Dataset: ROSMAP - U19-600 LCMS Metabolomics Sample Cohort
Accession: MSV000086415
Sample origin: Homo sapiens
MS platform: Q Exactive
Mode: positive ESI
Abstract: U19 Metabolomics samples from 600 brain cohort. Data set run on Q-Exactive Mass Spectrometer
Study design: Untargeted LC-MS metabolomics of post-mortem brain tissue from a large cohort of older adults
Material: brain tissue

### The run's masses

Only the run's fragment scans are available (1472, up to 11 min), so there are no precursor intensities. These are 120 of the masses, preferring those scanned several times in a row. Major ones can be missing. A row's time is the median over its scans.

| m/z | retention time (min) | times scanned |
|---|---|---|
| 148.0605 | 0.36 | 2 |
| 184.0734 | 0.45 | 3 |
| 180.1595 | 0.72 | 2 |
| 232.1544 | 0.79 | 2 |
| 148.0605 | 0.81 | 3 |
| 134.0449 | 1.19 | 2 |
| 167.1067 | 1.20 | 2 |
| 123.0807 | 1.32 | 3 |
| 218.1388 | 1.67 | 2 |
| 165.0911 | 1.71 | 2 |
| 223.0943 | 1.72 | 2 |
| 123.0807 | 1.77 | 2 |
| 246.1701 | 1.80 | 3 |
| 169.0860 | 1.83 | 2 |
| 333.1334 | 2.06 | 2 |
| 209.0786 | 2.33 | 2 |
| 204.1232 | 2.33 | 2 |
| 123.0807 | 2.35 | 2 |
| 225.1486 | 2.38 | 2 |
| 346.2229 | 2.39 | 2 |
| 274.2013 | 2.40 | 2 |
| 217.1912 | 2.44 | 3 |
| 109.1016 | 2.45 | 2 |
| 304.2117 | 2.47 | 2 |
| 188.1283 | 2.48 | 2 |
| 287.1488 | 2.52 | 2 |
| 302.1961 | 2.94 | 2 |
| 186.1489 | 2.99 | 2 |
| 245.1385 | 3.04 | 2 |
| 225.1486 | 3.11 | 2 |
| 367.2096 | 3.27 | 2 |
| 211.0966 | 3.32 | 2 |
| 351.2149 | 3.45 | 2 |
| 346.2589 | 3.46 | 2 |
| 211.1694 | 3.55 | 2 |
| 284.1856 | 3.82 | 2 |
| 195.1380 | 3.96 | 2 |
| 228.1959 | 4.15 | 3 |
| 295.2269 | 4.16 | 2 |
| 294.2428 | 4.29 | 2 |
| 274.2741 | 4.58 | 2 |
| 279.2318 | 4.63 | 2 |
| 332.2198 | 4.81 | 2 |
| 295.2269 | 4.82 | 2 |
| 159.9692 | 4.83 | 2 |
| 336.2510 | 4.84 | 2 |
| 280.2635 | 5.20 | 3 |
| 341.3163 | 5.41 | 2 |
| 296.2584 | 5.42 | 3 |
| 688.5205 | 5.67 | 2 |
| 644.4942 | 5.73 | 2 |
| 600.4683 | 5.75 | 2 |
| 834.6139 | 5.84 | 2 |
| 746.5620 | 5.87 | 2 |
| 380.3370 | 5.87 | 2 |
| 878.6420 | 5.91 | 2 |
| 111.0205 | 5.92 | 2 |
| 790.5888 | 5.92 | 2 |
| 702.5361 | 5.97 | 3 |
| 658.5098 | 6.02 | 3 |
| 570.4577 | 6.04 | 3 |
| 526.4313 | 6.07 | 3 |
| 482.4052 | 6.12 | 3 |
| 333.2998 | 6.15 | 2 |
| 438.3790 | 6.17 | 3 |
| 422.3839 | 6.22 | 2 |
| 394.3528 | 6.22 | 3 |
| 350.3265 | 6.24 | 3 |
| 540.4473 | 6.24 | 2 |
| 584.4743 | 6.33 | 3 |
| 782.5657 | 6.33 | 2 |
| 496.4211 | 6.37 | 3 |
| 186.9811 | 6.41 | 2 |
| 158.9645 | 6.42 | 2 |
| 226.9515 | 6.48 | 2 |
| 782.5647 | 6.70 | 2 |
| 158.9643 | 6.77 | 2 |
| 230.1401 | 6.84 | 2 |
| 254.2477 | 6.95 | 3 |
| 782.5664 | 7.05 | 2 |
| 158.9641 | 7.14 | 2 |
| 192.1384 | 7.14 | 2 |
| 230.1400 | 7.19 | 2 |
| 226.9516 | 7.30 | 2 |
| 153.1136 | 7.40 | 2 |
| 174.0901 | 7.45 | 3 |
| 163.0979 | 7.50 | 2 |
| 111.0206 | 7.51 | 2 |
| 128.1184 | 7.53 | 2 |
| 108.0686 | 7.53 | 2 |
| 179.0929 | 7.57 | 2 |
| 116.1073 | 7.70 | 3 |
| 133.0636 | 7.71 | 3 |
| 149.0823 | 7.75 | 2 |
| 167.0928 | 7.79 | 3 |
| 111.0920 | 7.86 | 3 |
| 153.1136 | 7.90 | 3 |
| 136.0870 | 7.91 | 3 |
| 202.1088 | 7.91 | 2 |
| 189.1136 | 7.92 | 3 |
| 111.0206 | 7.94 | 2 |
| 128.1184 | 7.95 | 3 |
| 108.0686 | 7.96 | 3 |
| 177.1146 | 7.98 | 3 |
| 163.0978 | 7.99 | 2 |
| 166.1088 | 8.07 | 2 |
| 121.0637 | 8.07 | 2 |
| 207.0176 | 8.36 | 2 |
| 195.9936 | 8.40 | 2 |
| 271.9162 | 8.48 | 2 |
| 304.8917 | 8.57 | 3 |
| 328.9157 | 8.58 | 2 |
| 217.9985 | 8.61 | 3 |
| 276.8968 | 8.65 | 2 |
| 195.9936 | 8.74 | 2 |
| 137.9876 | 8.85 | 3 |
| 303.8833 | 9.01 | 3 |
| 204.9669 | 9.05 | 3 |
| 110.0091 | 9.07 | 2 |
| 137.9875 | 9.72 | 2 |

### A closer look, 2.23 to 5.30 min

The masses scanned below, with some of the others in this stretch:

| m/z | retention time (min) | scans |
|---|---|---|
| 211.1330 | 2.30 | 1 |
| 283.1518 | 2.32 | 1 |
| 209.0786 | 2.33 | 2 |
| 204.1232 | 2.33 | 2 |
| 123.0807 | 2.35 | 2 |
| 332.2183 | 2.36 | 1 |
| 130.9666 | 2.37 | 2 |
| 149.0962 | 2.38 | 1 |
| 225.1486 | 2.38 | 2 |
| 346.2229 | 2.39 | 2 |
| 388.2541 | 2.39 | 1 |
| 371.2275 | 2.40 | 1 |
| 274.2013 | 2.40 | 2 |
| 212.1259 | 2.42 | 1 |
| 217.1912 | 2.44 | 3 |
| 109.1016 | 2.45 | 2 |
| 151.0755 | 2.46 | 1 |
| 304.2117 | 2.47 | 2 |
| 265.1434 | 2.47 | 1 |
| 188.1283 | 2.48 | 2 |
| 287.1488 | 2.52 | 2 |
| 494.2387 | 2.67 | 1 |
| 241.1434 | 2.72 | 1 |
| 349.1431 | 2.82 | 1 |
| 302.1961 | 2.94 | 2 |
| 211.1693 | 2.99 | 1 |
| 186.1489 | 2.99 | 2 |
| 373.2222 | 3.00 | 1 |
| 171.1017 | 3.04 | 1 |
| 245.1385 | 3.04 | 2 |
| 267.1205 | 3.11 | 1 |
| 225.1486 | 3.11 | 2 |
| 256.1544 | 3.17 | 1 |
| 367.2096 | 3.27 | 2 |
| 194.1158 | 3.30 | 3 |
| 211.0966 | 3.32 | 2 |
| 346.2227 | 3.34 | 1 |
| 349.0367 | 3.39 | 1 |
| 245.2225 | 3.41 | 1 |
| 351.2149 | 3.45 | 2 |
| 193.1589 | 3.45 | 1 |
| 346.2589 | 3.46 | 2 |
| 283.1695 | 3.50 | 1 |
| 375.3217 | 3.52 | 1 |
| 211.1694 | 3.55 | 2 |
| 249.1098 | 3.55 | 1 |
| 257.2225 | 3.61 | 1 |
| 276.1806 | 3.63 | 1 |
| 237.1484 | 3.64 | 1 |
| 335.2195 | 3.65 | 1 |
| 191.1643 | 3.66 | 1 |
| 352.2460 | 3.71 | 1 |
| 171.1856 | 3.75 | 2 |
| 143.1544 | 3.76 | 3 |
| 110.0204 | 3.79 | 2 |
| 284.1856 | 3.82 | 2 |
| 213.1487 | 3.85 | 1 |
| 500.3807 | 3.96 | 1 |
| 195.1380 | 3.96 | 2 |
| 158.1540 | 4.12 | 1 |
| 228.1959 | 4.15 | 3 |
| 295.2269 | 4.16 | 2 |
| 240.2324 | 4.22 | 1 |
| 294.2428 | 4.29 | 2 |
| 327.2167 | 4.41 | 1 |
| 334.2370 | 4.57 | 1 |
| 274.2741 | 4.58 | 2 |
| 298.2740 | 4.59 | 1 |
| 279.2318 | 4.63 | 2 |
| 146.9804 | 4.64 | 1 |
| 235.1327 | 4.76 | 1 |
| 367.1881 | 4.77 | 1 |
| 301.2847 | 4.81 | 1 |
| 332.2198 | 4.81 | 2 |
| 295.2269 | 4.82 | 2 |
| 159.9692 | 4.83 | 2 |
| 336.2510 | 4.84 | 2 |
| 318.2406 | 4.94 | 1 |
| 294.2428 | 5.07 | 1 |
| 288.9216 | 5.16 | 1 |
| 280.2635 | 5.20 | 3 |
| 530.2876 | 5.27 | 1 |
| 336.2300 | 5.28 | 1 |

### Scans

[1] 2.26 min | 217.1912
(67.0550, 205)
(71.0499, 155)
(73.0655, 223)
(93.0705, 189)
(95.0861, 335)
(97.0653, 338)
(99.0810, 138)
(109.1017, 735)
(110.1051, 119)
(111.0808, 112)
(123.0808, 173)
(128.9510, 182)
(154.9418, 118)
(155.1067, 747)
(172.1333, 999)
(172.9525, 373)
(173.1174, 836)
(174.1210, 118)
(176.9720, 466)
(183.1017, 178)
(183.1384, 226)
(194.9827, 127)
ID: Ion formula probably C11H25N2O2+. Much of the strong signal is not assigned to this ion.

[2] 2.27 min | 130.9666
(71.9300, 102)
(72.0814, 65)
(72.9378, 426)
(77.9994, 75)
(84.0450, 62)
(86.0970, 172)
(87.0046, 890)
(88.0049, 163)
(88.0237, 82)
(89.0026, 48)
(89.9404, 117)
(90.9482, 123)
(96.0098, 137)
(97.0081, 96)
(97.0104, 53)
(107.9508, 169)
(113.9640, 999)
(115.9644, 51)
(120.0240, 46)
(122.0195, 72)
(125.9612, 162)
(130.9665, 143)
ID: Probably not a sample metabolite as such: iron adduct ion, FeC2H5NO2+. Confidence 0.97.

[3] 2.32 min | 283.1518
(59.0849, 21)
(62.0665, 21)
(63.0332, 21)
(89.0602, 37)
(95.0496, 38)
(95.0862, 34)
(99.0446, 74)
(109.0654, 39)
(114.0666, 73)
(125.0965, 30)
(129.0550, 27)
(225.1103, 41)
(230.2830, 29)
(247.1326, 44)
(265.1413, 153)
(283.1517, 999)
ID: Likely formula C13H24O5 ([M+Na]+, ion C13H24NaO5+). A better scan would help confirm this. Confidence 0.83.
Peaks:
- 283.1517 = C13H24NaO5+ (precursor)
- 265.1413 = C13H22NaO4+
- 225.1103 = C10H18NaO4+
- 129.0550 = C6H9O3+
- 125.0965 = C8H13O+
- 109.0654 = C7H9O+
- 99.0446 = C5H7O2+
- 95.0862 = C7H11+
- 95.0496 = C6H7O+
- 89.0602 = C4H9O2+
- 59.0849 = C4H11+

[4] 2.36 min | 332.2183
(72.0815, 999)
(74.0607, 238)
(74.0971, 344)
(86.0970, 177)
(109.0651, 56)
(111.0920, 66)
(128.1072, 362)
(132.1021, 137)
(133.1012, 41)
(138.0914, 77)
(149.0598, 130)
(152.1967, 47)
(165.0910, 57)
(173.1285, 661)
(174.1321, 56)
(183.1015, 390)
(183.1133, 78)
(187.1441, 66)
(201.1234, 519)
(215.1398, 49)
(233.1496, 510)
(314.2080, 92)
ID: Likely formula C15H29N3O5 ([M+H]+, ion C15H30N3O5+). Confidence 0.96. Likely class: Polypeptides.
Structure candidates for C15H29N3O5 [M+H]+, most likely first:
- Val-Thr-Leu, CC(C)CC(NC(=O)C(NC(=O)C(N)C(C)C)C(C)O)C(=O)O, p=16%
- Val-Thr-Ile, CCC(C)C(NC(=O)C(NC(=O)C(N)C(C)C)C(C)O)C(=O)O, p=6%
- not listed, p=78%
Peaks:
- 314.2080 = C15H28N3O4+
- 233.1496 = C10H21N2O4+
- 215.1398 = C10H19N2O3+
- 201.1234 = C9H17N2O3+
- 187.1441 = C9H19N2O2+
- 183.1133 = C9H15N2O2+
- 183.1015 = C10H15O3+
- 173.1285 = C8H17N2O2+
- 165.0910 = C10H13O2+
- 149.0598 = C9H9O2+
- 138.0914 = C8H12NO+
- 133.1012 = C10H13+
- 132.1021 = C6H14NO2+
- 128.1072 = C7H14NO+
- 111.0920 = C6H11N2+
- 109.0651 = C7H9O+
- 86.0970 = C5H12N+
- 74.0971 = C4H12N+
- 74.0607 = C3H8NO+
- 72.0815 = C4H10N+

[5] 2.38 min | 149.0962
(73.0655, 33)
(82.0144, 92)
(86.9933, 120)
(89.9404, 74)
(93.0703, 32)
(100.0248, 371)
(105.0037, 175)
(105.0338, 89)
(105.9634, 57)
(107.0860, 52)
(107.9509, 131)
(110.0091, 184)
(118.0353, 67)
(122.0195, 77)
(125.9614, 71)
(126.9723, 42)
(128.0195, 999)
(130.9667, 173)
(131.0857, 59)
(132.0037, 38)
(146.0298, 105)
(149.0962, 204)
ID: Ion formula probably C10H13O+. Much of the strong signal is not assigned to this ion.

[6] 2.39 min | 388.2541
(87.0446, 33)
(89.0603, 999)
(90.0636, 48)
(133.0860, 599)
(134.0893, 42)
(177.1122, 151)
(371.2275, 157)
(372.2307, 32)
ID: Likely Octaethylene glycol, OCCOCCOCCOCCOCCOCCOCCOCCO (C16H34O9, [M+NH4]+). Confidence 0.90. Likely class: Organooxygen compounds.
Structure candidates for C16H34O9 [M+NH4]+, most likely first:
- Octaethylene glycol, OCCOCCOCCOCCOCCOCCOCCOCCO, p=90%
- not listed, p=10%
Peaks:
- 371.2275 = C16H35O9+
- 177.1122 = C8H17O4+ (*CCOCCOCCOCCO)
- 133.0860 = C6H13O3+ (*CCOCCOCCO)
- 89.0603 = C4H9O2+ (*CCOCCO)

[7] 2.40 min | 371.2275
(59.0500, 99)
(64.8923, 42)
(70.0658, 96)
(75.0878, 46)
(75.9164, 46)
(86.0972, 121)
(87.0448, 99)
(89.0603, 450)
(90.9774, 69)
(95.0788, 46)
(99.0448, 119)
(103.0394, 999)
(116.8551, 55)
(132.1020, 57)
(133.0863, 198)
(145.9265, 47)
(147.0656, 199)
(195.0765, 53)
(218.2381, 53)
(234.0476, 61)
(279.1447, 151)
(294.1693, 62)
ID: Appears at about the same time as scan 6, and the two masses fit one molecule, C16H34O9, as [M+NH4]+ there and [M+H]+ here. Without that clue: Low-mass fragments fit 147.0656 C6H11O4+, 133.0863 C6H13O3+, 132.1020 C6H14NO2+, 103.0394 C4H7O3+, 99.0448 C5H7O2+, 89.0603 C4H9O2+, 87.0448 C4H7O2+. Commonly read as 133.0863 (polyethylene glycol unit), 89.0603 (polyethylene glycol unit), though other structures fit. Formula: undetermined. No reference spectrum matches.

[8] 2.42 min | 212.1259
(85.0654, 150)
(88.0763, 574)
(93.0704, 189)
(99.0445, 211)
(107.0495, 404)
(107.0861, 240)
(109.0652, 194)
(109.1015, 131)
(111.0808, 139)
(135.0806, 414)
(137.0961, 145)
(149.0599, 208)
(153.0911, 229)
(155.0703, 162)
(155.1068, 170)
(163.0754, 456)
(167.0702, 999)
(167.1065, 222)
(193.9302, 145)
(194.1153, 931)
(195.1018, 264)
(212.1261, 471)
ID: Mass differences fit H2O to 194.1153. Low-mass fragments fit 88.0763 C4H10NO+, 85.0654 C5H9O+. Formula: undetermined. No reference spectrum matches.

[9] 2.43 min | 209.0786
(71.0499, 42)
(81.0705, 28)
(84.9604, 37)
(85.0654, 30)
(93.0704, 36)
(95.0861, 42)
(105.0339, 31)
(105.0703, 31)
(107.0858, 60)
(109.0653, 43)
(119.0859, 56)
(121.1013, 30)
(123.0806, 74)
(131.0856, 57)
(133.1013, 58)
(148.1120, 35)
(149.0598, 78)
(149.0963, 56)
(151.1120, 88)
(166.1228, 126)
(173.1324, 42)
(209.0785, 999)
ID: Low-mass fragments fit 123.0806 C8H11O+, 109.0653 C7H9O+, 107.0858 C8H11+, 95.0861 C7H11+, 93.0704 C7H9+, 85.0654 C5H9O+, 81.0705 C6H9+. Formula: undetermined. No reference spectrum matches.

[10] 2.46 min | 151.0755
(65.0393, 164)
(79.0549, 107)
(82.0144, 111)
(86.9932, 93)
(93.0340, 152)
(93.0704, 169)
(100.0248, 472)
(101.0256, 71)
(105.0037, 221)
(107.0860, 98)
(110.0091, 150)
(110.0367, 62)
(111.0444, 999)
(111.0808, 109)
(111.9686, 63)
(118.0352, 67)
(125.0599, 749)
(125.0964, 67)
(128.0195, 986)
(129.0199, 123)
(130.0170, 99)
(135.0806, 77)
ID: Ion formula probably C9H11O2+. Confidence 0.59.
Peaks:
- 125.0599 = C7H9O2+
- 111.0444 = C6H7O2+
- 107.0860 = C8H11+
- 93.0704 = C7H9+
- 93.0340 = C6H5O+
- 79.0549 = C6H7+
- 65.0393 = C5H5+

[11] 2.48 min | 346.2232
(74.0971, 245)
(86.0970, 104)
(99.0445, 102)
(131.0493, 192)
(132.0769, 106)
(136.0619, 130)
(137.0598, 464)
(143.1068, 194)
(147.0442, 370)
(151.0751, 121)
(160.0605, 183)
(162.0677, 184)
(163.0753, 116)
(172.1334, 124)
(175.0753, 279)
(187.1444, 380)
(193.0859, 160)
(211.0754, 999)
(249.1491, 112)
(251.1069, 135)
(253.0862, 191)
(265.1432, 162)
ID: Ion formula probably C17H32NO6+. A better scan would help confirm this. Confidence 0.66.
Peaks:
- 265.1432 = C15H21O4+
- 249.1491 = C15H21O3+
- 175.0753 = C11H11O2+
- 172.1334 = C9H18NO2+
- 163.0753 = C10H11O2+
- 162.0677 = C10H10O2+•
- 160.0605 = C6H10NO4+
- 151.0751 = C9H11O2+
- 147.0442 = C9H7O2+
- 143.1068 = C8H15O2+
- 137.0598 = C8H9O2+
- 131.0493 = C9H7O+
- 99.0445 = C5H7O2+

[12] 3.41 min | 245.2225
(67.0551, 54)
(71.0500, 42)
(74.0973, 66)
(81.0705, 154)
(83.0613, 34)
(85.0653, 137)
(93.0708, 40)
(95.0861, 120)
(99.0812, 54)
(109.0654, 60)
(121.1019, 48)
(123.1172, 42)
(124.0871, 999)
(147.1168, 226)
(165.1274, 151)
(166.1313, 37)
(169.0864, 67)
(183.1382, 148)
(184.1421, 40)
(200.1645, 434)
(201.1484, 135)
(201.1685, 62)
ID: Mass differences fit C2H7N to 200.1645. Low-mass fragments fit 85.0653 C5H9O+. Formula: undetermined. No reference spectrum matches.

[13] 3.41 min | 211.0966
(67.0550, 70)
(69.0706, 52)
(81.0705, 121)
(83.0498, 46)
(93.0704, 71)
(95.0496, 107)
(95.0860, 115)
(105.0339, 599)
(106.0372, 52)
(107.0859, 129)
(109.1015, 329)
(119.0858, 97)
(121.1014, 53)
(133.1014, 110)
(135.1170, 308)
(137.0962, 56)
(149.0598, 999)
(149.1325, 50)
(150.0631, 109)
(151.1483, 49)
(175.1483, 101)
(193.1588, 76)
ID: Tentatively 2-(2-Hydroxyethoxy)ethyl benzoate, O=C(OCCOCCO)c1ccccc1 (C11H14O4, [M+H]+). Confidence 0.65.
Structure candidates for C11H14O4 [M+H]+, most likely first:
- 2-(2-Hydroxyethoxy)ethyl benzoate, O=C(OCCOCCO)c1ccccc1, p=65%
- not listed, p=35%
Peaks:
- 149.0598 = C9H9O2+
- 137.0962 = C9H13O+
- 133.1014 = C10H13+
- 121.1014 = C9H13+
- 119.0858 = C9H11+
- 109.1015 = C8H13+
- 107.0859 = C8H11+
- 105.0339 = C7H5O+
- 95.0860 = C7H11+
- 95.0496 = C6H7O+
- 93.0704 = C7H9+
- 83.0498 = C5H7O+
- 81.0705 = C6H9+
- 69.0706 = C5H9+
- 67.0550 = C5H7+

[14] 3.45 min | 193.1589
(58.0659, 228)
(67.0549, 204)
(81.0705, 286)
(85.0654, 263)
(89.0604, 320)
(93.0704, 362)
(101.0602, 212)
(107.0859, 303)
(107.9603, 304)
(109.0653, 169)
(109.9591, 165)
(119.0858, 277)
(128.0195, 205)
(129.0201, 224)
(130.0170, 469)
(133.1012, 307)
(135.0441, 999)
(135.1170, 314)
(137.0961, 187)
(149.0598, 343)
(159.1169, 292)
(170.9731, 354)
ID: Ion formula C13H21O+; adduct and structure open. Much of the strong signal is not assigned to this ion.

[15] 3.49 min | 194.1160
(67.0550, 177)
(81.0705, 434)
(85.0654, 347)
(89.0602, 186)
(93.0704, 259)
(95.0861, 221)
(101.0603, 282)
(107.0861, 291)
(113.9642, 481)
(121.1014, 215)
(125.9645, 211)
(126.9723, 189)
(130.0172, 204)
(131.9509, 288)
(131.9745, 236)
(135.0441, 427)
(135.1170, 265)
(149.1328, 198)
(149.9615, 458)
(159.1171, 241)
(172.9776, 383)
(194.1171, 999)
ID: Low-mass fragments fit 135.1170 C10H15+, 121.1014 C9H13+, 101.0603 C5H9O2+, 95.0861 C7H11+, 89.0602 C4H9O2+, 85.0654 C5H9O+, 81.0705 C6H9+. Commonly read as 89.0602 (polyethylene glycol unit), though other structures fit. Formula: undetermined. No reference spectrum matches.

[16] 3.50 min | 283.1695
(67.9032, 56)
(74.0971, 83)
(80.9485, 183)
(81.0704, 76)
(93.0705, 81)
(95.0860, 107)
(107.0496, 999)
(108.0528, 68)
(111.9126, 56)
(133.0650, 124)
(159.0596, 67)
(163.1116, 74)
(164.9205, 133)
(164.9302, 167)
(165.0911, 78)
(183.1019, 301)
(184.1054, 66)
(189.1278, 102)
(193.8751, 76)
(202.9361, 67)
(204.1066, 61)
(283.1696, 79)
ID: Likely formula C19H22O2 ([M+H]+, ion C19H23O2+). Confidence 0.74.
Peaks:
- 283.1696 = C19H23O2+ (precursor)
- 189.1278 = C13H17O+
- 165.0911 = C10H13O2+
- 163.1116 = C11H15O+
- 133.0650 = C9H9O+
- 107.0496 = C7H7O+
- 95.0860 = C7H11+
- 93.0705 = C7H9+
- 81.0704 = C6H9+

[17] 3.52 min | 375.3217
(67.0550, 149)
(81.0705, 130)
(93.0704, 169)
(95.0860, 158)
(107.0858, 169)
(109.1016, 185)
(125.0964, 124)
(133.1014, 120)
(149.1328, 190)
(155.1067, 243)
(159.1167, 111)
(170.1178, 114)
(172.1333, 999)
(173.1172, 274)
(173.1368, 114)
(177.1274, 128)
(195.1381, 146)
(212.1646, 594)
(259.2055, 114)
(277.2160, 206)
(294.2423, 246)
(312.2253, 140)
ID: Low-mass fragments fit 173.1172 C9H17O3+, 172.1333 C9H18NO2+, 170.1178 C9H16NO2+, 155.1067 C9H15O2+, 149.1328 C11H17+, 133.1014 C10H13+, 125.0964 C8H13O+, 109.1016 C8H13+, 107.0858 C8H11+, 95.0860 C7H11+, 93.0704 C7H9+, 81.0705 C6H9+. Tentative formulas, best first: C20H43N2O4+, score 0.49. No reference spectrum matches.

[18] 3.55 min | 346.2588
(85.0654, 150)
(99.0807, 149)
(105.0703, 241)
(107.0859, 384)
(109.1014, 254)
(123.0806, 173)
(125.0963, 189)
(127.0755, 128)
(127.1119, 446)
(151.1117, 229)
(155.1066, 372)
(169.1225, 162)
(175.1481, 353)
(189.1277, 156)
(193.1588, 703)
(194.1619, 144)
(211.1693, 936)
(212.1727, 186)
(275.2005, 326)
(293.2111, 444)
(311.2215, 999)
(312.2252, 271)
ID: Likely formula C18H32O5 ([M+NH4]+, ion C18H36NO5+). Confidence 0.92.
Peaks:
- 293.2111 = C18H29O3+
- 275.2005 = C18H27O2+
- 211.1693 = C13H23O2+
- 189.1277 = C13H17O+
- 175.1481 = C13H19+
- 169.1225 = C10H17O2+
- 155.1066 = C9H15O2+
- 151.1117 = C10H15O+
- 127.1119 = C8H15O+
- 127.0755 = C7H11O2+
- 125.0963 = C8H13O+
- 123.0806 = C8H11O+
- 109.1014 = C8H13+
- 107.0859 = C8H11+
- 105.0703 = C8H9+
- 99.0807 = C6H11O+
- 85.0654 = C5H9O+

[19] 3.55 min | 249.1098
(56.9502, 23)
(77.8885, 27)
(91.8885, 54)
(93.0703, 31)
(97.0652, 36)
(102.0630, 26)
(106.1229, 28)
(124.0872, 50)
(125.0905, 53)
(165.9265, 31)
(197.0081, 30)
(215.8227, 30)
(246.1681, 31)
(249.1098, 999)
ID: Ion formula probably C12H18NaO4+. A better scan would help confirm this.

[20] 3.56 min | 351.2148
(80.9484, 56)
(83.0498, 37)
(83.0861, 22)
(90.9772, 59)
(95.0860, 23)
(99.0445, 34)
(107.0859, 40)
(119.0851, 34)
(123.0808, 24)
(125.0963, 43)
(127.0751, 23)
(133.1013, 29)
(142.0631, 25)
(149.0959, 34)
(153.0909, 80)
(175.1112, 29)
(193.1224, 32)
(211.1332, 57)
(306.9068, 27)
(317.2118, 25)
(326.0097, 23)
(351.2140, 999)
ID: Elutes with scan 18, and the two masses fit one molecule, C18H32O5, as [M+NH4]+ there and [M+Na]+ here. The ion is then C18H32NaO5+.
Peaks:
- 351.2140 = C18H32NaO5+ (precursor)
- 211.1332 = C12H19O3+
- 193.1224 = C12H17O2+
- 153.0909 = C9H13O2+
- 149.0959 = C10H13O+
- 133.1013 = C10H13+
- 127.0751 = C7H11O2+
- 125.0963 = C8H13O+
- 123.0808 = C8H11O+
- 119.0851 = C9H11+
- 107.0859 = C8H11+
- 99.0445 = C5H7O2+
- 95.0860 = C7H11+
- 83.0861 = C6H11+
- 83.0498 = C5H7O+

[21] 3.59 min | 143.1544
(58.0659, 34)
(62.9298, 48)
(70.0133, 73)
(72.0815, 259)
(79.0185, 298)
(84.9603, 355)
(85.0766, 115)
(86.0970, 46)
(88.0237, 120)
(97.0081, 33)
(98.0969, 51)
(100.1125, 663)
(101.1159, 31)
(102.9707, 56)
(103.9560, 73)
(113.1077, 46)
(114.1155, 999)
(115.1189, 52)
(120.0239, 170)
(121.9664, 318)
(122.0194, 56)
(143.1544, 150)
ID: Likely formula C8H18N2 ([M+H]+, ion C8H19N2+). Confidence 0.73.
Peaks:
- 143.1544 = C8H19N2+ (precursor)
- 113.1077 = C6H13N2+
- 100.1125 = C6H14N+
- 98.0969 = C6H12N+
- 86.0970 = C5H12N+
- 85.0766 = C4H9N2+
- 72.0815 = C4H10N+

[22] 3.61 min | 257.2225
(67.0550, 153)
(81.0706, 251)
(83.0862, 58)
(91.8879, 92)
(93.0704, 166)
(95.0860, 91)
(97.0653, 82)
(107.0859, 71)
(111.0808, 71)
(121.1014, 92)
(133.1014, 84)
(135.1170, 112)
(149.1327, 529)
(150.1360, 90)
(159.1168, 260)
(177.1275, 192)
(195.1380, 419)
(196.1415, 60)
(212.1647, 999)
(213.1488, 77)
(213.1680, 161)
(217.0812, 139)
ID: Ion formula probably C14H29N2O2+. Another ion of the same compound would help confirm this. Confidence 0.79.
Peaks:
- 212.1647 = C12H22NO2+
- 149.1327 = C11H17+
- 135.1170 = C10H15+
- 133.1014 = C10H13+
- 121.1014 = C9H13+
- 111.0808 = C7H11O+
- 107.0859 = C8H11+
- 97.0653 = C6H9O+
- 95.0860 = C7H11+
- 93.0704 = C7H9+
- 83.0862 = C6H11+
- 81.0706 = C6H9+
- 67.0550 = C5H7+

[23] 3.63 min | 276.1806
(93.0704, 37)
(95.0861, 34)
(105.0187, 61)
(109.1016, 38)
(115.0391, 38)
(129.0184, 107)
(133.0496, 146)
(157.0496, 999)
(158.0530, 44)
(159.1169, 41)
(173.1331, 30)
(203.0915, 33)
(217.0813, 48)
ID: Ion formula probably C13H26NO5+. A better scan would help confirm this. Much of the strong signal is not assigned to this ion.

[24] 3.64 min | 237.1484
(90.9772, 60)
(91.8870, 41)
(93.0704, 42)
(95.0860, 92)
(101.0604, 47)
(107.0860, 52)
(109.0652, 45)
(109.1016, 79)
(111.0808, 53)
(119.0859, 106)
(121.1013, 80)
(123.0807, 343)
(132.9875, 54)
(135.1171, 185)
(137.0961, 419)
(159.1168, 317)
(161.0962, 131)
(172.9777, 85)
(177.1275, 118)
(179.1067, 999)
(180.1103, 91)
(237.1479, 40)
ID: Likely formula C14H20O3 ([M+H]+, ion C14H21O3+). Confidence 0.78.
Structure candidates for C14H20O3 [M+H]+, most likely first:
- CC(=O)C=C(C)C12OOC(C=C1C)CC2(C)C, p=47%
- CC(=O)C=C(C)C12OC1(C)C1OC1CC2(C)C, p=12%
- 4-[5-(4-oxopentan-2-yl)furan-2-yl]pentan-2-one, CC(=O)CC(C)c1ccc(C(C)CC(C)=O)o1, p=10%
- not listed, p=31%
Peaks:
- 237.1479 = C14H21O3+ (precursor)
- 179.1067 = C11H15O2+
- 177.1275 = C12H17O+
- 161.0962 = C11H13O+
- 159.1168 = C12H15+
- 137.0961 = C9H13O+
- 135.1171 = C10H15+
- 123.0807 = C8H11O+
- 121.1013 = C9H13+
- 119.0859 = C9H11+
- 111.0808 = C7H11O+
- 109.1016 = C8H13+
- 109.0652 = C7H9O+
- 107.0860 = C8H11+
- 101.0604 = C5H9O2+
- 95.0860 = C7H11+
- 93.0704 = C7H9+

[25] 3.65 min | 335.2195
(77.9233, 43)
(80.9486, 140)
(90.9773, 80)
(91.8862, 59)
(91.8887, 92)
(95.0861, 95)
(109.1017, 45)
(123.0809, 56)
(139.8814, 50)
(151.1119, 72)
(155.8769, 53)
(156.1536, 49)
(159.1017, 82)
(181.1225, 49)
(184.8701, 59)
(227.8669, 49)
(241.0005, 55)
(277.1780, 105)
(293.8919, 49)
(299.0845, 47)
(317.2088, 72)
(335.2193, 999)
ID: Ion formula probably C18H32NaO4+. A better scan would help confirm this.

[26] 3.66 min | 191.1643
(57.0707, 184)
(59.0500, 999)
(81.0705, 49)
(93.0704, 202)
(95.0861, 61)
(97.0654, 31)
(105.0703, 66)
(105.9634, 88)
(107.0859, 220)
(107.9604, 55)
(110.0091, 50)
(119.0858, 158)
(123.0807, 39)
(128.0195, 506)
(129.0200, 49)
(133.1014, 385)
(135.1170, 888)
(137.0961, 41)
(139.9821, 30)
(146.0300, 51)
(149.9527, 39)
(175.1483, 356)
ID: Likely formula C10H22O3 ([M+H]+, ion C10H23O3+).

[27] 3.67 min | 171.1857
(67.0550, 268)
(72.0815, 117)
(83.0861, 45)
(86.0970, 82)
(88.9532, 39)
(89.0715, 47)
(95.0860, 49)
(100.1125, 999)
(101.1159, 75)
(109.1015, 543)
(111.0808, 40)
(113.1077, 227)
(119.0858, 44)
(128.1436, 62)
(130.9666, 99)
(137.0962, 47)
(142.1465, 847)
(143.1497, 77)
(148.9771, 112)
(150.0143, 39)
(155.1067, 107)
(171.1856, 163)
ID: Likely formula C10H22N2 ([M+H]+, ion C10H23N2+). Confidence 0.85.
Peaks:
- 171.1856 = C10H23N2+ (precursor)
- 128.1436 = C8H18N+
- 113.1077 = C6H13N2+
- 100.1125 = C6H14N+
- 86.0970 = C5H12N+
- 83.0861 = C6H11+
- 72.0815 = C4H10N+
- 67.0550 = C5H7+

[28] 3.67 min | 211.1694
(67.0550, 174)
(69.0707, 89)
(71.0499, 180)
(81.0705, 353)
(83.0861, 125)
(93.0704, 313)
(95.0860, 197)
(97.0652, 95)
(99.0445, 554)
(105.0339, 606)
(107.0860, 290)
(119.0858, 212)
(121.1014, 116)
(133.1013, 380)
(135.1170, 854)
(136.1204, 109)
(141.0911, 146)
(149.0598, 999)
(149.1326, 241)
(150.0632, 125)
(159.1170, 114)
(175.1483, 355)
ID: Likely formula C13H22O2 ([M+H]+, ion C13H23O2+). Confidence 0.97.
Peaks:
- 175.1483 = C13H19+
- 159.1170 = C12H15+
- 149.1326 = C11H17+
- 141.0911 = C8H13O2+
- 135.1170 = C10H15+
- 133.1013 = C10H13+
- 121.1014 = C9H13+
- 107.0860 = C8H11+
- 99.0445 = C5H7O2+
- 97.0652 = C6H9O+
- 95.0860 = C7H11+
- 93.0704 = C7H9+
- 83.0861 = C6H11+
- 81.0705 = C6H9+
- 71.0499 = C4H7O+
- 69.0707 = C5H9+
- 67.0550 = C5H7+

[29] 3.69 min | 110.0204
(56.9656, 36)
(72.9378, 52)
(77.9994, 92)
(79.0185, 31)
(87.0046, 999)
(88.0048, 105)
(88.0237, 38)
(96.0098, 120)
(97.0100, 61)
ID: Likely inorganic or metal-containing ion. A better scan would help confirm this. Confidence 0.89.

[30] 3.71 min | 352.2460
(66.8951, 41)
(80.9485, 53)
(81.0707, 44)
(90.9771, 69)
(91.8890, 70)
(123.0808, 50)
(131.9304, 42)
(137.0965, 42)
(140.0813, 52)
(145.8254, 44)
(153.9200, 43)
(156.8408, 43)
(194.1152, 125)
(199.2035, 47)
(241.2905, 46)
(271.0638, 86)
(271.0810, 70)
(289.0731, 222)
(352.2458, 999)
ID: Ion formula probably C18H35NNaO4+. Another ion of the same compound would help confirm this.

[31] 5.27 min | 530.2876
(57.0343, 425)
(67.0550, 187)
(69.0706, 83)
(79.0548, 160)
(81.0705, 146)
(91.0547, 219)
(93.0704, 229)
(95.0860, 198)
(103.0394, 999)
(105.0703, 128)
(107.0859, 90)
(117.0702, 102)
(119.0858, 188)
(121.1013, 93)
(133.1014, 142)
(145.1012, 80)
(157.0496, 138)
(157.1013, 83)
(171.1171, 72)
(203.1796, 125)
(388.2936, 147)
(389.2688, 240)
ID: Ion formula C26H45NO8P+; adduct and structure open. Confidence 0.92. Likely class: Glycerophospholipids.
Peaks:
- 389.2688 = C24H37O4+
- 203.1796 = C15H23+
- 171.1171 = C13H15+
- 157.1013 = C12H13+
- 157.0496 = C7H9O4+
- 145.1012 = C11H13+
- 133.1014 = C10H13+
- 121.1013 = C9H13+
- 119.0858 = C9H11+
- 117.0702 = C9H9+
- 107.0859 = C8H11+
- 105.0703 = C8H9+
- 103.0394 = C4H7O3+
- 95.0860 = C7H11+
- 93.0704 = C7H9+
- 91.0547 = C7H7+
- 81.0705 = C6H9+
- 79.0548 = C6H7+
- 69.0706 = C5H9+
- 67.0550 = C5H7+
- 57.0343 = C3H5O+

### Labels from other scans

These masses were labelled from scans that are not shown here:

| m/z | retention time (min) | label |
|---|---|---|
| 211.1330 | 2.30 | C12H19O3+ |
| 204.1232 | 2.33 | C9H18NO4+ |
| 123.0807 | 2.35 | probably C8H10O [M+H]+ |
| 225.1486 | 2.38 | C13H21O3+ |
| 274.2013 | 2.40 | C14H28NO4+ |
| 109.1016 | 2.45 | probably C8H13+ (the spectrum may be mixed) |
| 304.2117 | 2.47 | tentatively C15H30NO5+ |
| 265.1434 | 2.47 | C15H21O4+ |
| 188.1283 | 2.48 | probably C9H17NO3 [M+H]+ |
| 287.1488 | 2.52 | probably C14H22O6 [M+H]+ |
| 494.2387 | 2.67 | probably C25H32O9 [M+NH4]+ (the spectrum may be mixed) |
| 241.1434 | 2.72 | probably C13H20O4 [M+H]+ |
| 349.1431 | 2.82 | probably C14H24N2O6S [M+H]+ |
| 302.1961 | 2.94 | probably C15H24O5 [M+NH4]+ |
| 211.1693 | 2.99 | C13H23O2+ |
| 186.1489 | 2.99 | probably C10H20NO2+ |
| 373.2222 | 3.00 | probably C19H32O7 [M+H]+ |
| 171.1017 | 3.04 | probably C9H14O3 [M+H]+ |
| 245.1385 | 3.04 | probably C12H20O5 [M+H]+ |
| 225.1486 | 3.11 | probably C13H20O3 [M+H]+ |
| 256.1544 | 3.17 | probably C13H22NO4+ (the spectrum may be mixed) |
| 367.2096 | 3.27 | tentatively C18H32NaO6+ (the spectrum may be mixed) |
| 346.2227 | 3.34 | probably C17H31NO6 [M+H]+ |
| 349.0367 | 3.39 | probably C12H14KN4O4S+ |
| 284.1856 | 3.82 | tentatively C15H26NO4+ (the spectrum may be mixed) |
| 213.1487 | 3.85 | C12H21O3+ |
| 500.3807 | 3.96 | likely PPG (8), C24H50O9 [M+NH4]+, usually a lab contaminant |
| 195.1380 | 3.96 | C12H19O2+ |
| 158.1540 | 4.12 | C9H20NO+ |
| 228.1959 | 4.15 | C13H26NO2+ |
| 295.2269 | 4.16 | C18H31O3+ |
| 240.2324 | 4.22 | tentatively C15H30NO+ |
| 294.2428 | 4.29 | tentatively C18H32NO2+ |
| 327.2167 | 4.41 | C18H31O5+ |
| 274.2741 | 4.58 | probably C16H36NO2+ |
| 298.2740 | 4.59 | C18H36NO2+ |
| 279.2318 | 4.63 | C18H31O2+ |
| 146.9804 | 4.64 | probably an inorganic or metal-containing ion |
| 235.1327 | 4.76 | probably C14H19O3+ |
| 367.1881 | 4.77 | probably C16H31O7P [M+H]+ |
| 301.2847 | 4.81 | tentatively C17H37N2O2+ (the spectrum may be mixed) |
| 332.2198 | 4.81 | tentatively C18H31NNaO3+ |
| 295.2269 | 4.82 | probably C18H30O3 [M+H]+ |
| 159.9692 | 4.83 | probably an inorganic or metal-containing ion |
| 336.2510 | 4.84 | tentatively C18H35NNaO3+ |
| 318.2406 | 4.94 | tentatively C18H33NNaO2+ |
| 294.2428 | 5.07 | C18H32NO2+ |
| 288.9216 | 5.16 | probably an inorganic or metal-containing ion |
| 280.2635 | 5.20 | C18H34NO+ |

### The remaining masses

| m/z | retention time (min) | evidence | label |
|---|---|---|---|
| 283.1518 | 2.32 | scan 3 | probably C13H24O5 [M+Na]+ |
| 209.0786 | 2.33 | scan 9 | not assigned |
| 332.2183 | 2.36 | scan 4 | probably C15H29N3O5 [M+H]+ |
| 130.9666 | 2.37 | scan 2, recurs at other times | probably an iron adduct ion (perhaps background, or a peak's tail) |
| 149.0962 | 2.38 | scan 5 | tentatively C10H13O+ (the spectrum may be mixed) |
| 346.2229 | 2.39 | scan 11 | tentatively C17H32NO6+ |
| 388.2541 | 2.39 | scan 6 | likely Octaethylene glycol, C16H34O9 [M+NH4]+, usually a lab contaminant |
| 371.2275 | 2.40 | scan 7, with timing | probably [M+H]+ of the molecule that gives 388.2541 (likely Octaethylene glycol), usually a lab contaminant |
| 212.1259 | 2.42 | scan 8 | not assigned |
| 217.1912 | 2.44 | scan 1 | tentatively C11H25N2O2+ (the spectrum may be mixed) |
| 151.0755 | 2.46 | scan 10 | tentatively C9H11O2+ |
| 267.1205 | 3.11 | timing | probably [M+Na]+ of the molecule that gives 245.1385 (C12H20O5) |
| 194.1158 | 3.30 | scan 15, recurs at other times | not assigned (perhaps background, or a peak's tail) |
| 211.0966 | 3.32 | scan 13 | tentatively 2-(2-Hydroxyethoxy)ethyl benzoate, C11H14O4 [M+H]+, usually a lab contaminant |
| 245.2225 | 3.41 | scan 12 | not assigned |
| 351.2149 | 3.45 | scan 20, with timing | probably [M+Na]+ of the molecule that gives 346.2589 (C18H32O5) |
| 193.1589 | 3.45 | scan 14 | probably C13H21O+ (the spectrum may be mixed) |
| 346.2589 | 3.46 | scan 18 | probably C18H32O5 [M+NH4]+ |
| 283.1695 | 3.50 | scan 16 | probably C19H22O2 [M+H]+ |
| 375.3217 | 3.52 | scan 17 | not assigned |
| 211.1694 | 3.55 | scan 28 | probably C13H22O2 [M+H]+ |
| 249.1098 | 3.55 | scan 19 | tentatively C12H18NaO4+ |
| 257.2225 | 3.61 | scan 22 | tentatively C14H29N2O2+ |
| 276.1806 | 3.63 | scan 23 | tentatively C13H26NO5+ (the spectrum may be mixed) |
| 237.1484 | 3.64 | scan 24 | probably C14H20O3 [M+H]+ |
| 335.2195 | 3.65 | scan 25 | tentatively C18H32NaO4+ |
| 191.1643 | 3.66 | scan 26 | probably C10H22O3 [M+H]+ |
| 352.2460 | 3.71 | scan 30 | tentatively C18H35NNaO4+ |
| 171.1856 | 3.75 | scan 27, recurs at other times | probably C10H22N2 [M+H]+ (perhaps background, or a peak's tail) |
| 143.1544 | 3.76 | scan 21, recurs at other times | probably C8H18N2 [M+H]+ (perhaps background, or a peak's tail) |
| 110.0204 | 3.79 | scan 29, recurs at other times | probably an inorganic or metal-containing ion (perhaps background, or a peak's tail) |
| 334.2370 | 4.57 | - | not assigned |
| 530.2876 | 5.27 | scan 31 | C26H45NO8P+ |
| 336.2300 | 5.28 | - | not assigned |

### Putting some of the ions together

- At 2.39 min, 2 masses probably come from one molecule, likely Octaethylene glycol (C16H34O9), usually a lab contaminant: 388.2541 [M+NH4]+ and 371.2275 [M+H]+.
- At 3.04 min, 2 masses probably come from one molecule, C12H20O5: 245.1385 [M+H]+ and 267.1205 [M+Na]+.
- At 3.46 min, 2 masses probably come from one molecule, C18H32O5: 346.2589 [M+NH4]+ and 351.2149 [M+Na]+.